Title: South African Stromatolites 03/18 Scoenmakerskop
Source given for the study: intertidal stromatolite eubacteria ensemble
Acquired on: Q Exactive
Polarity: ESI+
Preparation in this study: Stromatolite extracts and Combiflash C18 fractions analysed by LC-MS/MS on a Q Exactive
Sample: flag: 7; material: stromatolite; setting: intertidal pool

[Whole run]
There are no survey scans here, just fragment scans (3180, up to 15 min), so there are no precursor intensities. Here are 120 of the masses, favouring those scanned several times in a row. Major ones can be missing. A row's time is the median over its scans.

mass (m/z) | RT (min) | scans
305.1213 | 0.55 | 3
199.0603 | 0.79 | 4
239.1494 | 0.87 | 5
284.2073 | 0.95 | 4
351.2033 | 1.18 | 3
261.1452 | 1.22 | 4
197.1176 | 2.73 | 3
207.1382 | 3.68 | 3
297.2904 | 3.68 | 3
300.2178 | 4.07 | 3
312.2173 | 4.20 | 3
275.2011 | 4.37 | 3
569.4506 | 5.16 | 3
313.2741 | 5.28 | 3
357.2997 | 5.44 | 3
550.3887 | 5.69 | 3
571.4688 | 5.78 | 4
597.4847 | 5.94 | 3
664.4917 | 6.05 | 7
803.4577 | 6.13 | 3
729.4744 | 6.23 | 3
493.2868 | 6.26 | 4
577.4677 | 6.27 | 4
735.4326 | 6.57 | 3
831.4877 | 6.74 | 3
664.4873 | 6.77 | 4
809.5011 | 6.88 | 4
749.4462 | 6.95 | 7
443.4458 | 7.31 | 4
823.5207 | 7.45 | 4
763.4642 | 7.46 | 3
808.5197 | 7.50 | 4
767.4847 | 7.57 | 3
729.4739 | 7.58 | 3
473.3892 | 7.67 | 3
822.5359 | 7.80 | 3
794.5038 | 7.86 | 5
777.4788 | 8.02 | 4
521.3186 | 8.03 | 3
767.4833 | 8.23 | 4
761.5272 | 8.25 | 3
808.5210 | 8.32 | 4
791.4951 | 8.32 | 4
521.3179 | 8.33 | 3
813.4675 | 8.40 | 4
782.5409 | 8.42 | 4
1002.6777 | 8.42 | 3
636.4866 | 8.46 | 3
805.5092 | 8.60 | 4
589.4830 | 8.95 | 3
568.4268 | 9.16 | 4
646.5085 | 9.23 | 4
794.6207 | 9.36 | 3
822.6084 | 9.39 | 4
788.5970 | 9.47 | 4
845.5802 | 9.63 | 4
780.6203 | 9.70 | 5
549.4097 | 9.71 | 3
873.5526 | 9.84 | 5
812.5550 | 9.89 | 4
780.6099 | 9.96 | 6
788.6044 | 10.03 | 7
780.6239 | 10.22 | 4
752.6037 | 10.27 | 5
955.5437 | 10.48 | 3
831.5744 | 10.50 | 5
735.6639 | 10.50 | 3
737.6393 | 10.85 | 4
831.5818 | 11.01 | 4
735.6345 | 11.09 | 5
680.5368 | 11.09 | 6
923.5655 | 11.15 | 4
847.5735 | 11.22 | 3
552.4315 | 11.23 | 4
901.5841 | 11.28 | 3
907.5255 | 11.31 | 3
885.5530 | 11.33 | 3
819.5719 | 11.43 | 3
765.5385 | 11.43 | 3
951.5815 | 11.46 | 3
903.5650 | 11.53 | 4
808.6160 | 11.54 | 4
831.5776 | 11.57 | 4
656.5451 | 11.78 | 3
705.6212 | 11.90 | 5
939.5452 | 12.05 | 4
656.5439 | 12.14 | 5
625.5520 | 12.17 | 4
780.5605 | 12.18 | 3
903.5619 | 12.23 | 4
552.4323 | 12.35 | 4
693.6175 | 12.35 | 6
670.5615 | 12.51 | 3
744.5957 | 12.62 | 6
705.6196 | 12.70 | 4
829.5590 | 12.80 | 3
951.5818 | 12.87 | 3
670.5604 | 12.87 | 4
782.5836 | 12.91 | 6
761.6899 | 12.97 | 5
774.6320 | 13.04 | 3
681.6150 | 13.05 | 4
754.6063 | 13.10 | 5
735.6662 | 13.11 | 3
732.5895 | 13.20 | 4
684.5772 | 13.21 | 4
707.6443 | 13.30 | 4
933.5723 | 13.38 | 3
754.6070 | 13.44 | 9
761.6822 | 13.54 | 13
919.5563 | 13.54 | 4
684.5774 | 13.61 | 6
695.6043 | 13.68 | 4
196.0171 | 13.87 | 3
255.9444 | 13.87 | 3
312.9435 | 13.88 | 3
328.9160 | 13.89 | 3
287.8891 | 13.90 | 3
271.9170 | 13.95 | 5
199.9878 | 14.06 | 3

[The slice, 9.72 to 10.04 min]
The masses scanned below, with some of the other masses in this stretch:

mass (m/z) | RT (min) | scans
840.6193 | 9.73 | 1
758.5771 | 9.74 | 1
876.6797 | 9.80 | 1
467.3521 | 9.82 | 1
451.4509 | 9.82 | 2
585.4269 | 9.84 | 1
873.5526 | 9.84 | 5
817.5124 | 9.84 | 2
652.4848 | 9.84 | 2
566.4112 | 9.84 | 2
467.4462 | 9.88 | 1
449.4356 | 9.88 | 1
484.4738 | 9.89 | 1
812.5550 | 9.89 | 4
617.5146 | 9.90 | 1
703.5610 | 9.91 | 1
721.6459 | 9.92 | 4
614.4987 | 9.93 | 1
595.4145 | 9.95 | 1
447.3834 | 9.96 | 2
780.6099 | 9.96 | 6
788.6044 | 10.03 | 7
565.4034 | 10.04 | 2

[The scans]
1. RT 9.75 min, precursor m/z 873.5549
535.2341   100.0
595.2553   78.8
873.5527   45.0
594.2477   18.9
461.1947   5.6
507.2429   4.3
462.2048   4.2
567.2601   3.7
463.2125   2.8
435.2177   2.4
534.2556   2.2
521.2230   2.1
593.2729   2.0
Peaks explained: 595.2553 C34H35N4O6+, 535.2341 C32H31N4O4+. C54H73N4O6+; most likely C54H72N4O6 as [M+H]+. No structure assigned. Estimated probability 0.83. Likely class: Tetrapyrroles and derivatives.

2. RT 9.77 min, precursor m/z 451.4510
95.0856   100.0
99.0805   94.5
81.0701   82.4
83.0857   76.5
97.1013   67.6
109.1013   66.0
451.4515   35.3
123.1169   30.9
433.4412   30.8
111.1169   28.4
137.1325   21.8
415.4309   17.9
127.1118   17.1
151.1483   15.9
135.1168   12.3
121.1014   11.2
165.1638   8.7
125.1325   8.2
The ion is C30H59O2+. Estimated probability 0.99.

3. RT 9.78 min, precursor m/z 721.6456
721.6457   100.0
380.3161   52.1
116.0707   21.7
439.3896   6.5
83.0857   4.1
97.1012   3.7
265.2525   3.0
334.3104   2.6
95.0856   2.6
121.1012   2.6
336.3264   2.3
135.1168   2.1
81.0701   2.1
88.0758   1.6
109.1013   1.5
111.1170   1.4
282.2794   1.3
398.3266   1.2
Ranked ion formulas (unconfirmed): C44H85N2O5+, score 0.40. Low-mass fragments fit 116.0707 C5H10NO2+, 97.1012 C7H13+, 83.0857 C6H11+.

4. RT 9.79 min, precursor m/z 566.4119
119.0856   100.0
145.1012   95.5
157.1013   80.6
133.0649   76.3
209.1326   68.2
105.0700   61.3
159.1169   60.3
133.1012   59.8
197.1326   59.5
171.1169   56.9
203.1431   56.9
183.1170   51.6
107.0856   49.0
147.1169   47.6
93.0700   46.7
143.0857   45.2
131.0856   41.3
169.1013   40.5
Ranked ion formulas (unconfirmed): C36H57NO2P+, score 0.08. Low-mass fragments fit 159.1169 C12H15+, 157.1013 C12H13+, 145.1012 C11H13+, 119.0856 C9H11+, 105.0700 C8H9+.

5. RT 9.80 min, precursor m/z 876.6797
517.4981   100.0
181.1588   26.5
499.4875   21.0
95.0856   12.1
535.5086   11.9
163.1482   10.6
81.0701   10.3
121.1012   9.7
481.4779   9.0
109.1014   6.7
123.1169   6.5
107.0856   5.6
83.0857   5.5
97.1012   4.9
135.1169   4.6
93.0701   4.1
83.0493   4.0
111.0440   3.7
Low-mass fragments fit 163.1482 C12H19+, 121.1012 C9H13+, 109.1014 C8H13+, 95.0856 C7H11+, 81.0701 C6H9+.

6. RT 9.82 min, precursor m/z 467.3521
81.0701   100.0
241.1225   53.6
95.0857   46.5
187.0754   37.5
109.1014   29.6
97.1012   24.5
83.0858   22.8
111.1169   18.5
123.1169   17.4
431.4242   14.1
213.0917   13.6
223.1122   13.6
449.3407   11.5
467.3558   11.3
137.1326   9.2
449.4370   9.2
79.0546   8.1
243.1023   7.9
The ion is C31H47O3+. Estimated probability 0.98.

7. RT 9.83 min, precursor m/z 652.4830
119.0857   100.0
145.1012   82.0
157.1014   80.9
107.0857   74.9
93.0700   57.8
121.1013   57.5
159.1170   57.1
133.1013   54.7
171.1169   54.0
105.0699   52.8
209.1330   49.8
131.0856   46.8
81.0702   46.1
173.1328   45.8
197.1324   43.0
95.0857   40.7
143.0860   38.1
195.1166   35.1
Low-mass fragments fit 157.1014 C12H13+, 145.1012 C11H13+, 119.0857 C9H11+, 107.0857 C8H11+, 93.0700 C7H9+.

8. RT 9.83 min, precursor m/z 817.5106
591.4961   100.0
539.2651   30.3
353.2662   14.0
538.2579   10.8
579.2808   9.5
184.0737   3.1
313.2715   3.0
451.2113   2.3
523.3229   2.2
A weak lead: SQDG 32:0, C41H78O12S, [M+Na]+. A better scan would help confirm this. Estimated probability 0.64.

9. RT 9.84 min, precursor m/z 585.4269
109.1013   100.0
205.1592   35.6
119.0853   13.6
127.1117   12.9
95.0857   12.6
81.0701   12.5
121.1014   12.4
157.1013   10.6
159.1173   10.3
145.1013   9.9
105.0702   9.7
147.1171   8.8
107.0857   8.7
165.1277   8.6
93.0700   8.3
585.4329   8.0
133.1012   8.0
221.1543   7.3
C40H57O3+; most likely C40H56O3 as [M+H]+. No structure assigned. Estimated probability 0.89. Likely class: Prenol lipids.
Possible structures for C40H56O3 [M+H]+ (probability):
CC(=O)CCCC(C)(C)C(=O)C=CC(C)=CC=CC(C)=CC=CC=C(C)C=CC=C(C)C=CC12OC1(C)CCCC2(C)C (8%)
CC(C#CC1=C(C)CC(O)CC1(C)C)=CCCC(C)=CC=CC=C(C)C=CC=C(C)C=CC12OC1(C)CC(O)CC2(C)C (7%)
capsanthin, CC(C=CC=C(C)C=CC(=O)C1(C)CC(O)CC1(C)C)=CC=CC=C(C)C=CC=C(C)C=CC1=C(C)CC(O)CC1(C)C (5%)
something else (80%)

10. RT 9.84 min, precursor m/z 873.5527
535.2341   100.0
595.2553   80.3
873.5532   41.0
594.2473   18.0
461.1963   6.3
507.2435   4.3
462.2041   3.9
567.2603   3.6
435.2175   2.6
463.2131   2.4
Fragment formulas: 595.2553 C34H35N4O6+, 535.2341 C32H31N4O4+. C54H73N4O6+; most likely C54H72N4O6 as [M+H]+. No structure assigned. Estimated probability 0.83. Likely class: Tetrapyrroles and derivatives.

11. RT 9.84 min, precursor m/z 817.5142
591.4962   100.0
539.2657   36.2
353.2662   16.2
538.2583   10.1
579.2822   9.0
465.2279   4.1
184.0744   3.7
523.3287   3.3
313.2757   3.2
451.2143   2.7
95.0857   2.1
A weak lead: SQDG 32:0, C41H78O12S, [M+Na]+. A better scan would help confirm this. Estimated probability 0.61.

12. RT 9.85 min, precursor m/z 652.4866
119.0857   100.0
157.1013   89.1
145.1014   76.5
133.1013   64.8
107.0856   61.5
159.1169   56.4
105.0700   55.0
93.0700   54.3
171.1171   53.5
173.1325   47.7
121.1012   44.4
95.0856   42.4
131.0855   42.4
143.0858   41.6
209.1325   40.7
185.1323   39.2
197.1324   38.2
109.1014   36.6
Low-mass fragments fit 157.1013 C12H13+, 145.1014 C11H13+, 133.1013 C10H13+, 119.0857 C9H11+, 107.0856 C8H11+.

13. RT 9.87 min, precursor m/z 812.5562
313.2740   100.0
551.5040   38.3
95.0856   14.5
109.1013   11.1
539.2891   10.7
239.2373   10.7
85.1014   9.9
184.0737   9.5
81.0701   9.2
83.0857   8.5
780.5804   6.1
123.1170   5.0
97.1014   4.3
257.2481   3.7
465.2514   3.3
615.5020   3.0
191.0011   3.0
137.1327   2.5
Appears at about the same time as scan 8, and the two masses fit one molecule, C41H78O12S, as [M+Na]+ there and [M+NH4]+ here. Fragment formulas: 551.5040 C35H67O4+, 313.2740 C19H37O3+, 109.1013 C8H13+, 95.0856 C7H11+. The fragments point to sulfoquinovosyldiacylglycerol: SQDG 16:0_16:0, C41H78O12S, [M+NH4]+.

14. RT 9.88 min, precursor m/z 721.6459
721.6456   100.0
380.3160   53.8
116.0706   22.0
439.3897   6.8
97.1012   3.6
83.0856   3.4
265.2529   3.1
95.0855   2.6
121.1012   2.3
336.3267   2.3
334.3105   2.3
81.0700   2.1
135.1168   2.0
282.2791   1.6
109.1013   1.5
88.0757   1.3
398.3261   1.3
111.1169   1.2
Ranked ion formulas (unconfirmed): C44H85N2O5+, score 0.41. Low-mass fragments fit 116.0706 C5H10NO2+, 97.1012 C7H13+, 83.0856 C6H11+.

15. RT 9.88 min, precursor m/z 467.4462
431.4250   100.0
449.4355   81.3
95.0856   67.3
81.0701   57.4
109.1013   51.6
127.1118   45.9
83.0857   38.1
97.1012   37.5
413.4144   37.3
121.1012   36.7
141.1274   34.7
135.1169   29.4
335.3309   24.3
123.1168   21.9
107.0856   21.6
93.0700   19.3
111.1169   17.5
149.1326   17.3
C30H59O3+; most likely C30H58O3 as [M+H]+. No structure assigned. Estimated probability 0.78. Likely class: Fatty Acyls.

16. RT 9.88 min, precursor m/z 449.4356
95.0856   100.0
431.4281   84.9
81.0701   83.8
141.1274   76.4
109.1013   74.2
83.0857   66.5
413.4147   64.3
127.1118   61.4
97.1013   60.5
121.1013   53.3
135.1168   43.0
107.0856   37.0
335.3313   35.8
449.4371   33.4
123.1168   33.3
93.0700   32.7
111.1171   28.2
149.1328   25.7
Comes out with scan 15, and the two masses fit one molecule, C30H58O3, as [M+H]+ there and [M+H-H2O]+ here. So this ion is probably C30H57O2+.

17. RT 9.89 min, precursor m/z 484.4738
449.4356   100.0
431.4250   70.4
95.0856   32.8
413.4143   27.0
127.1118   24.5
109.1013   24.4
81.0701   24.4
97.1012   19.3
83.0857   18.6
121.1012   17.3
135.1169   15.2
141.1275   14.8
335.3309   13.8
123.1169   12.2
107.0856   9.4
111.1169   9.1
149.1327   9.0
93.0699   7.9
Appears at about the same time as scan 15, and the two masses fit one molecule, C30H58O3, as [M+H]+ there and [M+NH4]+ here. The ion is then C30H62NO3+.

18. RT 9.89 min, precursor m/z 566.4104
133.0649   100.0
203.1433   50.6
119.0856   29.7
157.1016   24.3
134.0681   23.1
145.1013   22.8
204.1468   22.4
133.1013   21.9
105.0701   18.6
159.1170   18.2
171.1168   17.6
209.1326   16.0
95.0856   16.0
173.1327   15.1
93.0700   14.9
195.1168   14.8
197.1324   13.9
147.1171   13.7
Low-mass fragments fit 157.1016 C12H13+, 145.1013 C11H13+, 133.1013 C10H13+, 119.0856 C9H11+, 105.0701 C8H9+.

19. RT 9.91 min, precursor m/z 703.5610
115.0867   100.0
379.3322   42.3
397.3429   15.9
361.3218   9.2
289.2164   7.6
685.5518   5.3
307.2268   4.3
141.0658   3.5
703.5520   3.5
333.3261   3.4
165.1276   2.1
Ranked ion formulas (unconfirmed): C42H75N2O6+, score 0.37. Low-mass fragments fit 115.0867 C5H11N2O+.

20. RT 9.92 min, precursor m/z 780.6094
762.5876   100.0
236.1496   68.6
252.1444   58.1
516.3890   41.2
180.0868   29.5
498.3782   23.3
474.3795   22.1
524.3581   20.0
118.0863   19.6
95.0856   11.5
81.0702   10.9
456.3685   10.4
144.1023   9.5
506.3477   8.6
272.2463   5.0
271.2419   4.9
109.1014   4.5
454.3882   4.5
Low-mass fragments fit 144.1023 C7H14NO2+, 118.0863 C5H12NO2+, 95.0856 C7H11+, 81.0702 C6H9+.

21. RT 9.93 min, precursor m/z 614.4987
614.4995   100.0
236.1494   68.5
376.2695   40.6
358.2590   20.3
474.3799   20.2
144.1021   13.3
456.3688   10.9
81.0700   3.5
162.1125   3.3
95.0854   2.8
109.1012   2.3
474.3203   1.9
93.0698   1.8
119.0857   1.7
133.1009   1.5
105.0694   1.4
Tentative composition C35H68NO7+.

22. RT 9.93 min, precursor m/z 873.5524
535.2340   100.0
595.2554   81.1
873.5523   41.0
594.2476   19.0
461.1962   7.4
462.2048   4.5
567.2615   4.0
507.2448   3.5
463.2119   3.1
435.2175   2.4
C54H73N4O6+; most likely C54H72N4O6 as [M+H]+. No structure assigned. Estimated probability 0.83. Likely class: Tetrapyrroles and derivatives.

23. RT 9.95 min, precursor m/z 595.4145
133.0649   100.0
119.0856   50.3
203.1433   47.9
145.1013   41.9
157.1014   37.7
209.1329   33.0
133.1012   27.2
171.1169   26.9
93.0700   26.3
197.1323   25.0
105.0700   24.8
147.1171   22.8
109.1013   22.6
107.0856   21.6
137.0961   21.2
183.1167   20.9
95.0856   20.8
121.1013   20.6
Tentative composition C41H55O3+. Estimated probability 0.58.

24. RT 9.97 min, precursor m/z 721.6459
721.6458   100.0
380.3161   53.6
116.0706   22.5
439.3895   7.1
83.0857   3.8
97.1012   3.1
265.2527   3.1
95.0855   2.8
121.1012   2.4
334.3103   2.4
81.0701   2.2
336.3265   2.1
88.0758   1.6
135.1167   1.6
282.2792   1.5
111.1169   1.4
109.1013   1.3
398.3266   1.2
Ranked ion formulas (unconfirmed): C44H85N2O5+, score 0.41. Low-mass fragments fit 116.0706 C5H10NO2+, 97.1012 C7H13+, 95.0855 C7H11+, 83.0857 C6H11+.

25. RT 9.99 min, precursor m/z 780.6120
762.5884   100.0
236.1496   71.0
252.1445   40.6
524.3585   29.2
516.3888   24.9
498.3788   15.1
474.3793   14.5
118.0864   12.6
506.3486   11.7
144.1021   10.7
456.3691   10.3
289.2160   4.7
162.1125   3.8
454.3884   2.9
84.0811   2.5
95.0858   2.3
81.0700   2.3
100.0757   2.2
Low-mass fragments fit 144.1021 C7H14NO2+, 118.0864 C5H12NO2+.

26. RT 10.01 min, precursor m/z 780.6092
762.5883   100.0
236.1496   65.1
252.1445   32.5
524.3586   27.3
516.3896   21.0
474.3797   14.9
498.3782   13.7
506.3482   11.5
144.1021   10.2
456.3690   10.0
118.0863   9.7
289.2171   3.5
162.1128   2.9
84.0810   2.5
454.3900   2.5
Low-mass fragments fit 144.1021 C7H14NO2+, 118.0863 C5H12NO2+.

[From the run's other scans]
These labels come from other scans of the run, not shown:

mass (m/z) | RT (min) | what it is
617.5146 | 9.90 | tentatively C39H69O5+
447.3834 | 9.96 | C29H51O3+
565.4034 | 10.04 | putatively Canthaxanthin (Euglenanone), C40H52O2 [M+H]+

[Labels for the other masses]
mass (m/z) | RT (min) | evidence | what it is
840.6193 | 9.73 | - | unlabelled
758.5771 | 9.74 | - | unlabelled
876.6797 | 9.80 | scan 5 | unlabelled
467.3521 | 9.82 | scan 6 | C31H47O3+
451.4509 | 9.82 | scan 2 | C30H59O2+
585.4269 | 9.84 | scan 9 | probably C40H56O3 [M+H]+
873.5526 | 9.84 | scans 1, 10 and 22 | probably C54H72N4O6 [M+H]+
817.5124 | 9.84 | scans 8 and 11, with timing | probably [M+Na]+ of the molecule that gives 812.5550 (SQDG 16:0_16:0)
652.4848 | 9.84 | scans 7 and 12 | unlabelled
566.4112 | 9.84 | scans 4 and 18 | unlabelled
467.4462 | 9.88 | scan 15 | probably C30H58O3 [M+H]+
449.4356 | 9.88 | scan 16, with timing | probably [M+H-H2O]+ of the molecule that gives 467.4462 (C30H58O3)
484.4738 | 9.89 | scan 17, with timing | probably [M+NH4]+ of the molecule that gives 467.4462 (C30H58O3)
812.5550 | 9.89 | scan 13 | SQDG 16:0_16:0, C41H78O12S [M+NH4]+
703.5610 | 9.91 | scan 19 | unlabelled
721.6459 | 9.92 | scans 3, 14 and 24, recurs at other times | unlabelled (perhaps background, or a peak's tail)
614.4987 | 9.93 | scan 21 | tentatively C35H68NO7+
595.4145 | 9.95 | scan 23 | tentatively C41H55O3+
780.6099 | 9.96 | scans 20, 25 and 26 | unlabelled
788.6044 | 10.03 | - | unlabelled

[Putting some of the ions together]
- At 9.88 min, 3 masses probably come from one molecule, C30H58O3: 467.4462 [M+H]+, 484.4738 [M+NH4]+ and 449.4356 [M+H-H2O]+.
- At 9.89 min, 2 masses probably come from one molecule, SQDG 16:0_16:0 (C41H78O12S): 812.5550 [M+NH4]+ and 817.5124 [M+Na]+.